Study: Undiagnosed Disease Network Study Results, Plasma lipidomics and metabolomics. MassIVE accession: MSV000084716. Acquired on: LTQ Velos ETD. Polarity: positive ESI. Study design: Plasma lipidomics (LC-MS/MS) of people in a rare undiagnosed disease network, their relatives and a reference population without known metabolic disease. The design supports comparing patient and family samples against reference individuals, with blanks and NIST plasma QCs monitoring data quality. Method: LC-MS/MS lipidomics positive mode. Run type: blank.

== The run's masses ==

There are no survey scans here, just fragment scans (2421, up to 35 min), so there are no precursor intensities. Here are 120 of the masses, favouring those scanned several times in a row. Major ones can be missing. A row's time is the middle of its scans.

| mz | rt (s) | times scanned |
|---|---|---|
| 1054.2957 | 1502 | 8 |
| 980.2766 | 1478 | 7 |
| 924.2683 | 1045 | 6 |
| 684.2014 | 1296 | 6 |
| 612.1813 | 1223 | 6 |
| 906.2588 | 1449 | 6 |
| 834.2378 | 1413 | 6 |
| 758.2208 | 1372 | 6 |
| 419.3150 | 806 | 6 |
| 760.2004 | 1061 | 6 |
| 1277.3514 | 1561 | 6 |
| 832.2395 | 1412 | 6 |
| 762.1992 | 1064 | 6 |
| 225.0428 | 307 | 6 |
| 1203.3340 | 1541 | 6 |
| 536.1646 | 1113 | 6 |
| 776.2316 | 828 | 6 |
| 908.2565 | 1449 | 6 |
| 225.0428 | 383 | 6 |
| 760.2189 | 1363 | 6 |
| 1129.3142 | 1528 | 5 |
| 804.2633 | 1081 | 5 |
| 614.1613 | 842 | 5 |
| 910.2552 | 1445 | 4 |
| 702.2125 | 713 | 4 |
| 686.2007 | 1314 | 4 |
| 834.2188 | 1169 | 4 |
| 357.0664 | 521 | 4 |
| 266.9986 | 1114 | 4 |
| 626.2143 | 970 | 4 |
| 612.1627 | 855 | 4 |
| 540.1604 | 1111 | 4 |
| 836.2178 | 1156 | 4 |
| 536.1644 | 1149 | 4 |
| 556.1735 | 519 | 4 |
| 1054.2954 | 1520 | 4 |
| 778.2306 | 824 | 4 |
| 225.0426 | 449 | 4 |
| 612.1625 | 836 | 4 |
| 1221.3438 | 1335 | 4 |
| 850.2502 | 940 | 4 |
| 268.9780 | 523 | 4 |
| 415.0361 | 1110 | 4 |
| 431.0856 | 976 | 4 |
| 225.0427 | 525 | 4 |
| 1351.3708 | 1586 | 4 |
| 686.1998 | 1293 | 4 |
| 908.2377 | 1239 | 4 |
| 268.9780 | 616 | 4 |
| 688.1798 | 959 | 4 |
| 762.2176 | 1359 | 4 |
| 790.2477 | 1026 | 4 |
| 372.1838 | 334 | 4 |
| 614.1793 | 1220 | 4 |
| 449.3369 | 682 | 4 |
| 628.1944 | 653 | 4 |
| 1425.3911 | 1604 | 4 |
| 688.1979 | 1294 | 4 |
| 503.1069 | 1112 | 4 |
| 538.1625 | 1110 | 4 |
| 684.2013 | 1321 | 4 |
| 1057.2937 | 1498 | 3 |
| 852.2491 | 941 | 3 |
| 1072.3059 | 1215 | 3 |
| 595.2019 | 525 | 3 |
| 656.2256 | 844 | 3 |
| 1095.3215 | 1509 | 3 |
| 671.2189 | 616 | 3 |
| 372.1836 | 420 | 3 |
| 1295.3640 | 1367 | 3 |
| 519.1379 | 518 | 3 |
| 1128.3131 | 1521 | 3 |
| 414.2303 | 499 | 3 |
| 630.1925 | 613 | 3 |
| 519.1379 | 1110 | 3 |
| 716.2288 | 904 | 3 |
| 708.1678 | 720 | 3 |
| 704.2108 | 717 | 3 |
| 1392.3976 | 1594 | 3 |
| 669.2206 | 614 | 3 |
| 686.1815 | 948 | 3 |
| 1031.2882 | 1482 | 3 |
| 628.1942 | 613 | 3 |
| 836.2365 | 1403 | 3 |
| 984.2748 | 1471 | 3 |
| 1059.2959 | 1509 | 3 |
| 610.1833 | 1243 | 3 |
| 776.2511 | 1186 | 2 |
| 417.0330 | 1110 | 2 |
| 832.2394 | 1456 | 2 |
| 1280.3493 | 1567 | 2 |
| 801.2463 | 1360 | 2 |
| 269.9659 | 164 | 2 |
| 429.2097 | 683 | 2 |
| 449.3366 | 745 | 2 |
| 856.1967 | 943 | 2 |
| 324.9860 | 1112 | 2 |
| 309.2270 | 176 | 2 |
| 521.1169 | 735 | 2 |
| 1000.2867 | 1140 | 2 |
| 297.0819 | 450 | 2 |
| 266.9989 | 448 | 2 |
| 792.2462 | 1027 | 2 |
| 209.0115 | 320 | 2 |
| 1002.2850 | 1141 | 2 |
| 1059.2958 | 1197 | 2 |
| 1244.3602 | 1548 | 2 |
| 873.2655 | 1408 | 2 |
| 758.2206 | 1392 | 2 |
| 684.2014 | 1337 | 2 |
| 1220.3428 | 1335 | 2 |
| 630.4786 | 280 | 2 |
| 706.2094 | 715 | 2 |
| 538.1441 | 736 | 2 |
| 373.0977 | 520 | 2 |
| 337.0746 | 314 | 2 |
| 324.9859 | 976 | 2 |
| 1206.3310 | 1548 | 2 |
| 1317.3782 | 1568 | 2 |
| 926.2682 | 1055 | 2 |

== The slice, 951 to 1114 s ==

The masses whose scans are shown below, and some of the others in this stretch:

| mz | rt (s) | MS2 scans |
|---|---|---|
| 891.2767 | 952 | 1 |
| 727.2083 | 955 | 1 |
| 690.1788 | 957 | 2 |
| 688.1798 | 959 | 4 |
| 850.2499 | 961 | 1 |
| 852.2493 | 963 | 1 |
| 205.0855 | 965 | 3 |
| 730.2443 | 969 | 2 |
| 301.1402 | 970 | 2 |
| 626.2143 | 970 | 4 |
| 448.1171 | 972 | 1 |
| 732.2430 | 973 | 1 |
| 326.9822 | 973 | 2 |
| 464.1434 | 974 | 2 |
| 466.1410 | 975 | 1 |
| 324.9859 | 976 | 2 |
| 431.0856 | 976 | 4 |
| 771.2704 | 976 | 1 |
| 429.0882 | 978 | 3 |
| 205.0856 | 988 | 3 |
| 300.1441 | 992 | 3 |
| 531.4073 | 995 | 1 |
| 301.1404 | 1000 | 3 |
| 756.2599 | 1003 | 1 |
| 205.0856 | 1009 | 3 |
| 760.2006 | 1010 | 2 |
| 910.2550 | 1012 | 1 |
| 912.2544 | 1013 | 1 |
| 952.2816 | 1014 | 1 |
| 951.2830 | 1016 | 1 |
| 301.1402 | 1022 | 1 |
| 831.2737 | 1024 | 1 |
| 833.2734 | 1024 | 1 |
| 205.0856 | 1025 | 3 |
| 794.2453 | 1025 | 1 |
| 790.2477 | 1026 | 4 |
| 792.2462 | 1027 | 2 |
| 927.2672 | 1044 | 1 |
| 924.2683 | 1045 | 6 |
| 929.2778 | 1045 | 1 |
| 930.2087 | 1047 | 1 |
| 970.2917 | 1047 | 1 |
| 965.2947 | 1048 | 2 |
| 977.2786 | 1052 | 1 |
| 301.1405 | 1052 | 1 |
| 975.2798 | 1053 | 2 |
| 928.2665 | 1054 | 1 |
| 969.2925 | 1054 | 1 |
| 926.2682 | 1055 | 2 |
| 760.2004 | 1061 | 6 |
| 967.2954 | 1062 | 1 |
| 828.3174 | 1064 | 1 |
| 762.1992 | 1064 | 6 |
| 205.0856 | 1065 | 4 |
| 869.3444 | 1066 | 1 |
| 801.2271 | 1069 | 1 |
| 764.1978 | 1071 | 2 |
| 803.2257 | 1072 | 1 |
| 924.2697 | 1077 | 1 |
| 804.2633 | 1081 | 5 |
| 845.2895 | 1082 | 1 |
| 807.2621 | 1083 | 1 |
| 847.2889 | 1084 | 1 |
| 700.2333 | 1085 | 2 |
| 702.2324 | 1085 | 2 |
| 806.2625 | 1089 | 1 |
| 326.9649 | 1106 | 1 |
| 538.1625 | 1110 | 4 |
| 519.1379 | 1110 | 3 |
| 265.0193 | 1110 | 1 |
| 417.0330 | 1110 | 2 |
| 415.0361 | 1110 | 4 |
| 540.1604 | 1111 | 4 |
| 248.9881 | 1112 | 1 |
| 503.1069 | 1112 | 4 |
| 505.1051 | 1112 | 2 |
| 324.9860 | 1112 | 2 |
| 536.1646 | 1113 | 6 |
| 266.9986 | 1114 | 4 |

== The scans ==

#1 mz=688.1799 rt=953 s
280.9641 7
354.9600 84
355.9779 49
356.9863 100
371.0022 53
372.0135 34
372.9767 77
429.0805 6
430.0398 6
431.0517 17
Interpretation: Likely siloxane background ion. A better scan would help confirm this. Confidence 0.93.

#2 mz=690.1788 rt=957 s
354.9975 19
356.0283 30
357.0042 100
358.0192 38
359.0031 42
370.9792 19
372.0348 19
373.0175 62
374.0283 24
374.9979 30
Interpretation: Tentative formulas, best first: C28H37NO17P+ 0.09. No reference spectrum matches.

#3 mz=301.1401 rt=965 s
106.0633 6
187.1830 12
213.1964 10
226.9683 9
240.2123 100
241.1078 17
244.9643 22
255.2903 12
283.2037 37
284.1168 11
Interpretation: Ion formula C16H22NaO4+; adduct and structure open. Another ion of the same compound would help confirm this.

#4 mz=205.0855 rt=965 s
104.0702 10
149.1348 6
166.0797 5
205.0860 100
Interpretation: Ion formula probably C12H13O3+. A better scan would help confirm this.

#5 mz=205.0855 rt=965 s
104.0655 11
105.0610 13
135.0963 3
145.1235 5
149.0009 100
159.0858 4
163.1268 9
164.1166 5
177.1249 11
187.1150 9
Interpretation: Ion formula probably C12H13O3+. A better scan would help confirm this. Much of the strong signal is not assigned to this ion.

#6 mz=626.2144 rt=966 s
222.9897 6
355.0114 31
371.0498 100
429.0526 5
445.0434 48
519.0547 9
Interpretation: Likely siloxane background ion. A better scan would help confirm this. Confidence 0.93.

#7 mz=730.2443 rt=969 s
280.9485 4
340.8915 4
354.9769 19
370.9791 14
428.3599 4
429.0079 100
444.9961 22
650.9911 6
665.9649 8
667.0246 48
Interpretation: Likely siloxane background ion. A better scan would help confirm this. Confidence 0.93.

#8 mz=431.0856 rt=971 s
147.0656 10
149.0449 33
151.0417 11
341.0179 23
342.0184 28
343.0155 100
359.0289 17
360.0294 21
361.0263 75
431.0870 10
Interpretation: Tentative formulas, best first: C15H19N4O9S+ 0.33. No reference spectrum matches.

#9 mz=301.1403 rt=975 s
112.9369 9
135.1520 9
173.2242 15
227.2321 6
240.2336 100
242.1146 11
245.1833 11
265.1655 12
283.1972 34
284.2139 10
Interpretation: Ion formula C16H22NaO4+; adduct and structure open. Another ion of the same compound would help confirm this. Much of the strong signal is not assigned to this ion.

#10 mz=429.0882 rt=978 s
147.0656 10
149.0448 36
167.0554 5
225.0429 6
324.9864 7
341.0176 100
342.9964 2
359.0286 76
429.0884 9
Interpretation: Likely siloxane background ion. Confidence 0.95.

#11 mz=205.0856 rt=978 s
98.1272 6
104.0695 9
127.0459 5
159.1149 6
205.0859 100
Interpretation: Ion formula probably C12H13O3+. A better scan would help confirm this.

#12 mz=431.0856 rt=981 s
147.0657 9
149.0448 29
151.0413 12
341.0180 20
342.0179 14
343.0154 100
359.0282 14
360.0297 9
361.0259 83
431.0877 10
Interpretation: Likely metal adduct ion. Confidence 0.54.

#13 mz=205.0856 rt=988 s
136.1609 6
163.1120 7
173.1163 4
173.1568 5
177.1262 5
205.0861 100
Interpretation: Ion formula probably C12H13O3+. A better scan would help confirm this.

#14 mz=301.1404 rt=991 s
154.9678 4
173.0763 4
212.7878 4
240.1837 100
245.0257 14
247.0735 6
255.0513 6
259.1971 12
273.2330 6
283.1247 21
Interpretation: Ion formula probably C16H22NaO4+. A better scan would help confirm this. Much of the strong signal is not assigned to this ion.

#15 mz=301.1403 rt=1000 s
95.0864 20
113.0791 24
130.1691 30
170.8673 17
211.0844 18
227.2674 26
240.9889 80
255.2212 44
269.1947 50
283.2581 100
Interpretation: Ion formula probably C16H22NaO4+. A better scan would help confirm this.

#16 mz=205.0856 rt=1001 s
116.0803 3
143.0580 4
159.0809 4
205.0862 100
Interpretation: Ion formula probably C12H13O3+.

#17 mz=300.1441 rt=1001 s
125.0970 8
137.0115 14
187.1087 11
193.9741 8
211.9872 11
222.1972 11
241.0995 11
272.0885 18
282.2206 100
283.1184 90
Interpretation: Losses from the precursor: NH3 to 283.1184. Small ions: 125.0970 C8H13O+. Formula: undetermined. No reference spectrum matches.

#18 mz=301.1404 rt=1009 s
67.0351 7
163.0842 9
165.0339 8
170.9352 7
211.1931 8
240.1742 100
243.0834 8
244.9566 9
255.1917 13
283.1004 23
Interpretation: Ion formula C16H22NaO4+; adduct and structure open. Another ion of the same compound would help confirm this.

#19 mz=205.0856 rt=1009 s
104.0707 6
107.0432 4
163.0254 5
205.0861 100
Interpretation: Ion formula probably C12H13O3+. A better scan would help confirm this.

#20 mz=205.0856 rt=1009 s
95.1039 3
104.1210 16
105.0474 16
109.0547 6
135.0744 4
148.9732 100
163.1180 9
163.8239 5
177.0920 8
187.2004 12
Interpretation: Ion formula C12H13O3+; adduct and structure open. A better scan would help confirm this. Much of the strong signal is not assigned to this ion.

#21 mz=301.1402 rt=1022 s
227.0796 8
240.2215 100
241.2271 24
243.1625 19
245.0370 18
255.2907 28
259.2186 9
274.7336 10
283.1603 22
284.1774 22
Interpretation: Ion formula C16H22NaO4+; adduct and structure open. Another ion of the same compound would help confirm this.

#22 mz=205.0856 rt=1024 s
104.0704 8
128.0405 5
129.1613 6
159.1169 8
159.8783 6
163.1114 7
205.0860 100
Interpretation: Ion formula probably C12H13O3+. A better scan would help confirm this.

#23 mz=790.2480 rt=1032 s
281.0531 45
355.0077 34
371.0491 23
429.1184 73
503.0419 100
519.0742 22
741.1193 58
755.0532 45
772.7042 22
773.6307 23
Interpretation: Likely siloxane background ion. A better scan would help confirm this. Confidence 0.93.

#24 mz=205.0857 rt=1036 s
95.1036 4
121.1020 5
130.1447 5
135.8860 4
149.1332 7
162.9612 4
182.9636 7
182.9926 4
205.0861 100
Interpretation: Ion formula probably C12H13O3+. A better scan would help confirm this.

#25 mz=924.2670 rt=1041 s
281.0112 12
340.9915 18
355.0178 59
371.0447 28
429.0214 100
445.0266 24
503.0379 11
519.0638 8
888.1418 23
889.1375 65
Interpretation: Likely siloxane background ion. A better scan would help confirm this. Confidence 0.93.

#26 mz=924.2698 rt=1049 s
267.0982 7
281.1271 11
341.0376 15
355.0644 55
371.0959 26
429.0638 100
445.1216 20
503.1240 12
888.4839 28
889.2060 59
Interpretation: Likely siloxane background ion. A better scan would help confirm this. Confidence 0.93.

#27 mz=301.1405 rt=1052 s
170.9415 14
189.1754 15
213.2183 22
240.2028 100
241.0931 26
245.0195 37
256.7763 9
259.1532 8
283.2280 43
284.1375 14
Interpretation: Ion formula C16H22NaO4+; adduct and structure open. Another ion of the same compound would help confirm this.

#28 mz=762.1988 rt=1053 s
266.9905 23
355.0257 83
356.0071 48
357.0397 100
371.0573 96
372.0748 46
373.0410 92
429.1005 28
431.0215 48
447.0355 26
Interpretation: Likely siloxane background ion. A better scan would help confirm this. Confidence 0.93.

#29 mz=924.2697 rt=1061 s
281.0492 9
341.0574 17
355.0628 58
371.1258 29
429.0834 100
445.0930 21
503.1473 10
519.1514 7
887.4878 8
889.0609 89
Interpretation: Likely siloxane background ion. A better scan would help confirm this. Confidence 0.93.

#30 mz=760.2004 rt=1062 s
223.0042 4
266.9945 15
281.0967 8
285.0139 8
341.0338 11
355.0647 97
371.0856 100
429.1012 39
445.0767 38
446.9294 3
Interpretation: Likely siloxane background ion. A better scan would help confirm this. Confidence 0.93.

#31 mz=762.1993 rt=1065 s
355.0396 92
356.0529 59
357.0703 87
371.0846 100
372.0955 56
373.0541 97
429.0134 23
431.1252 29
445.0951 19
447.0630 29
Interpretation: Likely siloxane background ion. A better scan would help confirm this. Confidence 0.93.

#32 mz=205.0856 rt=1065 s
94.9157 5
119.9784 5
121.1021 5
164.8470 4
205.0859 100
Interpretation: Ion formula probably C12H13O3+.

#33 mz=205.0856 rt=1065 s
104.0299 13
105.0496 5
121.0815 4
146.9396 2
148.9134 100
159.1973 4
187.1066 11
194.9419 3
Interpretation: Ion formula probably C12H13O3+. A better scan would help confirm this. Much of the strong signal is not assigned to this ion.

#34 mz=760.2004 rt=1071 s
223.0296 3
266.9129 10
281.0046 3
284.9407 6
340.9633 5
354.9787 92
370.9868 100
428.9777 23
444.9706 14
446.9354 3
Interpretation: Likely siloxane background ion. A better scan would help confirm this. Confidence 0.93.

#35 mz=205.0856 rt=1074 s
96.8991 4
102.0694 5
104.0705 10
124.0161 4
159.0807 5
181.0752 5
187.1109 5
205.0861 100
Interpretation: Ion formula probably C12H13O3+. A better scan would help confirm this.

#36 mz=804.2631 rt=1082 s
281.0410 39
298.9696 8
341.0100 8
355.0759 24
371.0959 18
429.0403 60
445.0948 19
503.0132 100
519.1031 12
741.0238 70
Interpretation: Likely siloxane background ion. A better scan would help confirm this. Confidence 0.93.

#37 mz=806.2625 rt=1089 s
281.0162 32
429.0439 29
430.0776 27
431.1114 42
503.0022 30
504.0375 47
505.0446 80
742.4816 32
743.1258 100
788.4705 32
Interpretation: Likely siloxane background ion. A better scan would help confirm this. Confidence 0.88.

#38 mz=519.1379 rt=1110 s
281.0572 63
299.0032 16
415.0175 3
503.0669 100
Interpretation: Likely siloxane background ion. A better scan would help confirm this. Confidence 0.93.

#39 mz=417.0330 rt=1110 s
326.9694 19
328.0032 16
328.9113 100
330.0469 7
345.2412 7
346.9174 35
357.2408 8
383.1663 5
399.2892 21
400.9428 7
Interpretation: Likely inorganic or metal-containing ion. A better scan would help confirm this. Confidence 0.78.

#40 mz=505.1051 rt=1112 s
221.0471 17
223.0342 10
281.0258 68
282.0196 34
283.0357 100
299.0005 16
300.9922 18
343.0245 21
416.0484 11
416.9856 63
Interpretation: Likely siloxane background ion. A better scan would help confirm this. Confidence 0.93.

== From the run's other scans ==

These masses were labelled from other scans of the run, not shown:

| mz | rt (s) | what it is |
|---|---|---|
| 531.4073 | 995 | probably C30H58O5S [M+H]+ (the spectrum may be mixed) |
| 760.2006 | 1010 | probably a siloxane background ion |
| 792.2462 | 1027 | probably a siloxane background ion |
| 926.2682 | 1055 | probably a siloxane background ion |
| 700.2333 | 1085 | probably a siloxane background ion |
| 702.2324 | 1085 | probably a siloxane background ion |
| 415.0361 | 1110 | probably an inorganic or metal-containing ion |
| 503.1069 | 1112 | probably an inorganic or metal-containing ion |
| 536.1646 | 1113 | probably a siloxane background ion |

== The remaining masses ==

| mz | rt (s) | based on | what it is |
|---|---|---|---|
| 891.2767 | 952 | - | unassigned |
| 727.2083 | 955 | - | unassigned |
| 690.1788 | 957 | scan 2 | unassigned |
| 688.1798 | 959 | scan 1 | probably a siloxane background ion |
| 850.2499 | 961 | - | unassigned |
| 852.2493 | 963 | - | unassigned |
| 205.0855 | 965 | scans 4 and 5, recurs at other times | tentatively C12H13O3+ (perhaps background, or a peak's tail) |
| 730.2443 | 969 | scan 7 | probably a siloxane background ion |
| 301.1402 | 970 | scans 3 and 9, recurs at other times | probably C16H22NaO4+ (perhaps background, or a peak's tail) |
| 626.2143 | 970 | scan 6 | probably a siloxane background ion |
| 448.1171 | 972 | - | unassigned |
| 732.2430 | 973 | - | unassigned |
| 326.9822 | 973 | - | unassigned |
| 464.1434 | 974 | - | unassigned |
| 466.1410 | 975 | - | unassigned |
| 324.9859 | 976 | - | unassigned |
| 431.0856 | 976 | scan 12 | probably a metal adduct ion |
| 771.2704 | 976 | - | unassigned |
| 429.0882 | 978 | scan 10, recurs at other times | probably a siloxane background ion (perhaps background, or a peak's tail) |
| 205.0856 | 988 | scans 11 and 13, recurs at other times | tentatively C12H13O3+ (perhaps background, or a peak's tail) |
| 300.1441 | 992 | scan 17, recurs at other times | unassigned (perhaps background, or a peak's tail) |
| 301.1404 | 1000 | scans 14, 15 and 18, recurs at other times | tentatively C16H22NaO4+ (the spectrum may be mixed) (perhaps background, or a peak's tail) |
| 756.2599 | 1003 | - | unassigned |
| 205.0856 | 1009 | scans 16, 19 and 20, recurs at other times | tentatively C12H13O3+ (perhaps background, or a peak's tail) |
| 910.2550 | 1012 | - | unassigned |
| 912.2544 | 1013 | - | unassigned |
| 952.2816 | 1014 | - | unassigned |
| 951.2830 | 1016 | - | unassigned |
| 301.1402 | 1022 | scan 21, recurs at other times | probably C16H22NaO4+ (perhaps background, or a peak's tail) |
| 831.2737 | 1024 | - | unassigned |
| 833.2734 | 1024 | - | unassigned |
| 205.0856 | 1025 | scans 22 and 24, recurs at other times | tentatively C12H13O3+ (perhaps background, or a peak's tail) |
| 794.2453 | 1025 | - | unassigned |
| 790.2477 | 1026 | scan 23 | probably a siloxane background ion |
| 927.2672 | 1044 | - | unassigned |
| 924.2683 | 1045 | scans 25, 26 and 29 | probably a siloxane background ion |
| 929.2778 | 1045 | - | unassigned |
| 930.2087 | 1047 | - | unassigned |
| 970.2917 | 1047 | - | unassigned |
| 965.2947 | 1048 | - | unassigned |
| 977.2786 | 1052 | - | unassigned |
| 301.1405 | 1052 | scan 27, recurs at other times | probably C16H22NaO4+ (perhaps background, or a peak's tail) |
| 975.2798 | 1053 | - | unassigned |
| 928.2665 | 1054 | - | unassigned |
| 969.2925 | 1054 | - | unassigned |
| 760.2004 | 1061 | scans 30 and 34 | probably a siloxane background ion |
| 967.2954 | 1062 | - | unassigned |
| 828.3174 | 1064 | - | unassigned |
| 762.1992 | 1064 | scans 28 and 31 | probably a siloxane background ion |
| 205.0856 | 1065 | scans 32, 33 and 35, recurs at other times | tentatively C12H13O3+ (perhaps background, or a peak's tail) |
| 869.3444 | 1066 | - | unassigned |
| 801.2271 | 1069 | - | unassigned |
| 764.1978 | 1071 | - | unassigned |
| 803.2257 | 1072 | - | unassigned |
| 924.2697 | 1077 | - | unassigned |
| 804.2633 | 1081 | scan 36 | probably a siloxane background ion |
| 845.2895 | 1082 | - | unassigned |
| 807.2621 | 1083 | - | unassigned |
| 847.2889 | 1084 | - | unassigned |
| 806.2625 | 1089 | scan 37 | probably a siloxane background ion |
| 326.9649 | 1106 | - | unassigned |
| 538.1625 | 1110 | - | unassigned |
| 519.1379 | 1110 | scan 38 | probably a siloxane background ion |
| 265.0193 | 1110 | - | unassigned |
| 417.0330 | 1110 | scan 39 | probably an inorganic or metal-containing ion |
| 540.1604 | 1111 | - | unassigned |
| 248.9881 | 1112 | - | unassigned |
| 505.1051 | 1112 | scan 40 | probably a siloxane background ion |
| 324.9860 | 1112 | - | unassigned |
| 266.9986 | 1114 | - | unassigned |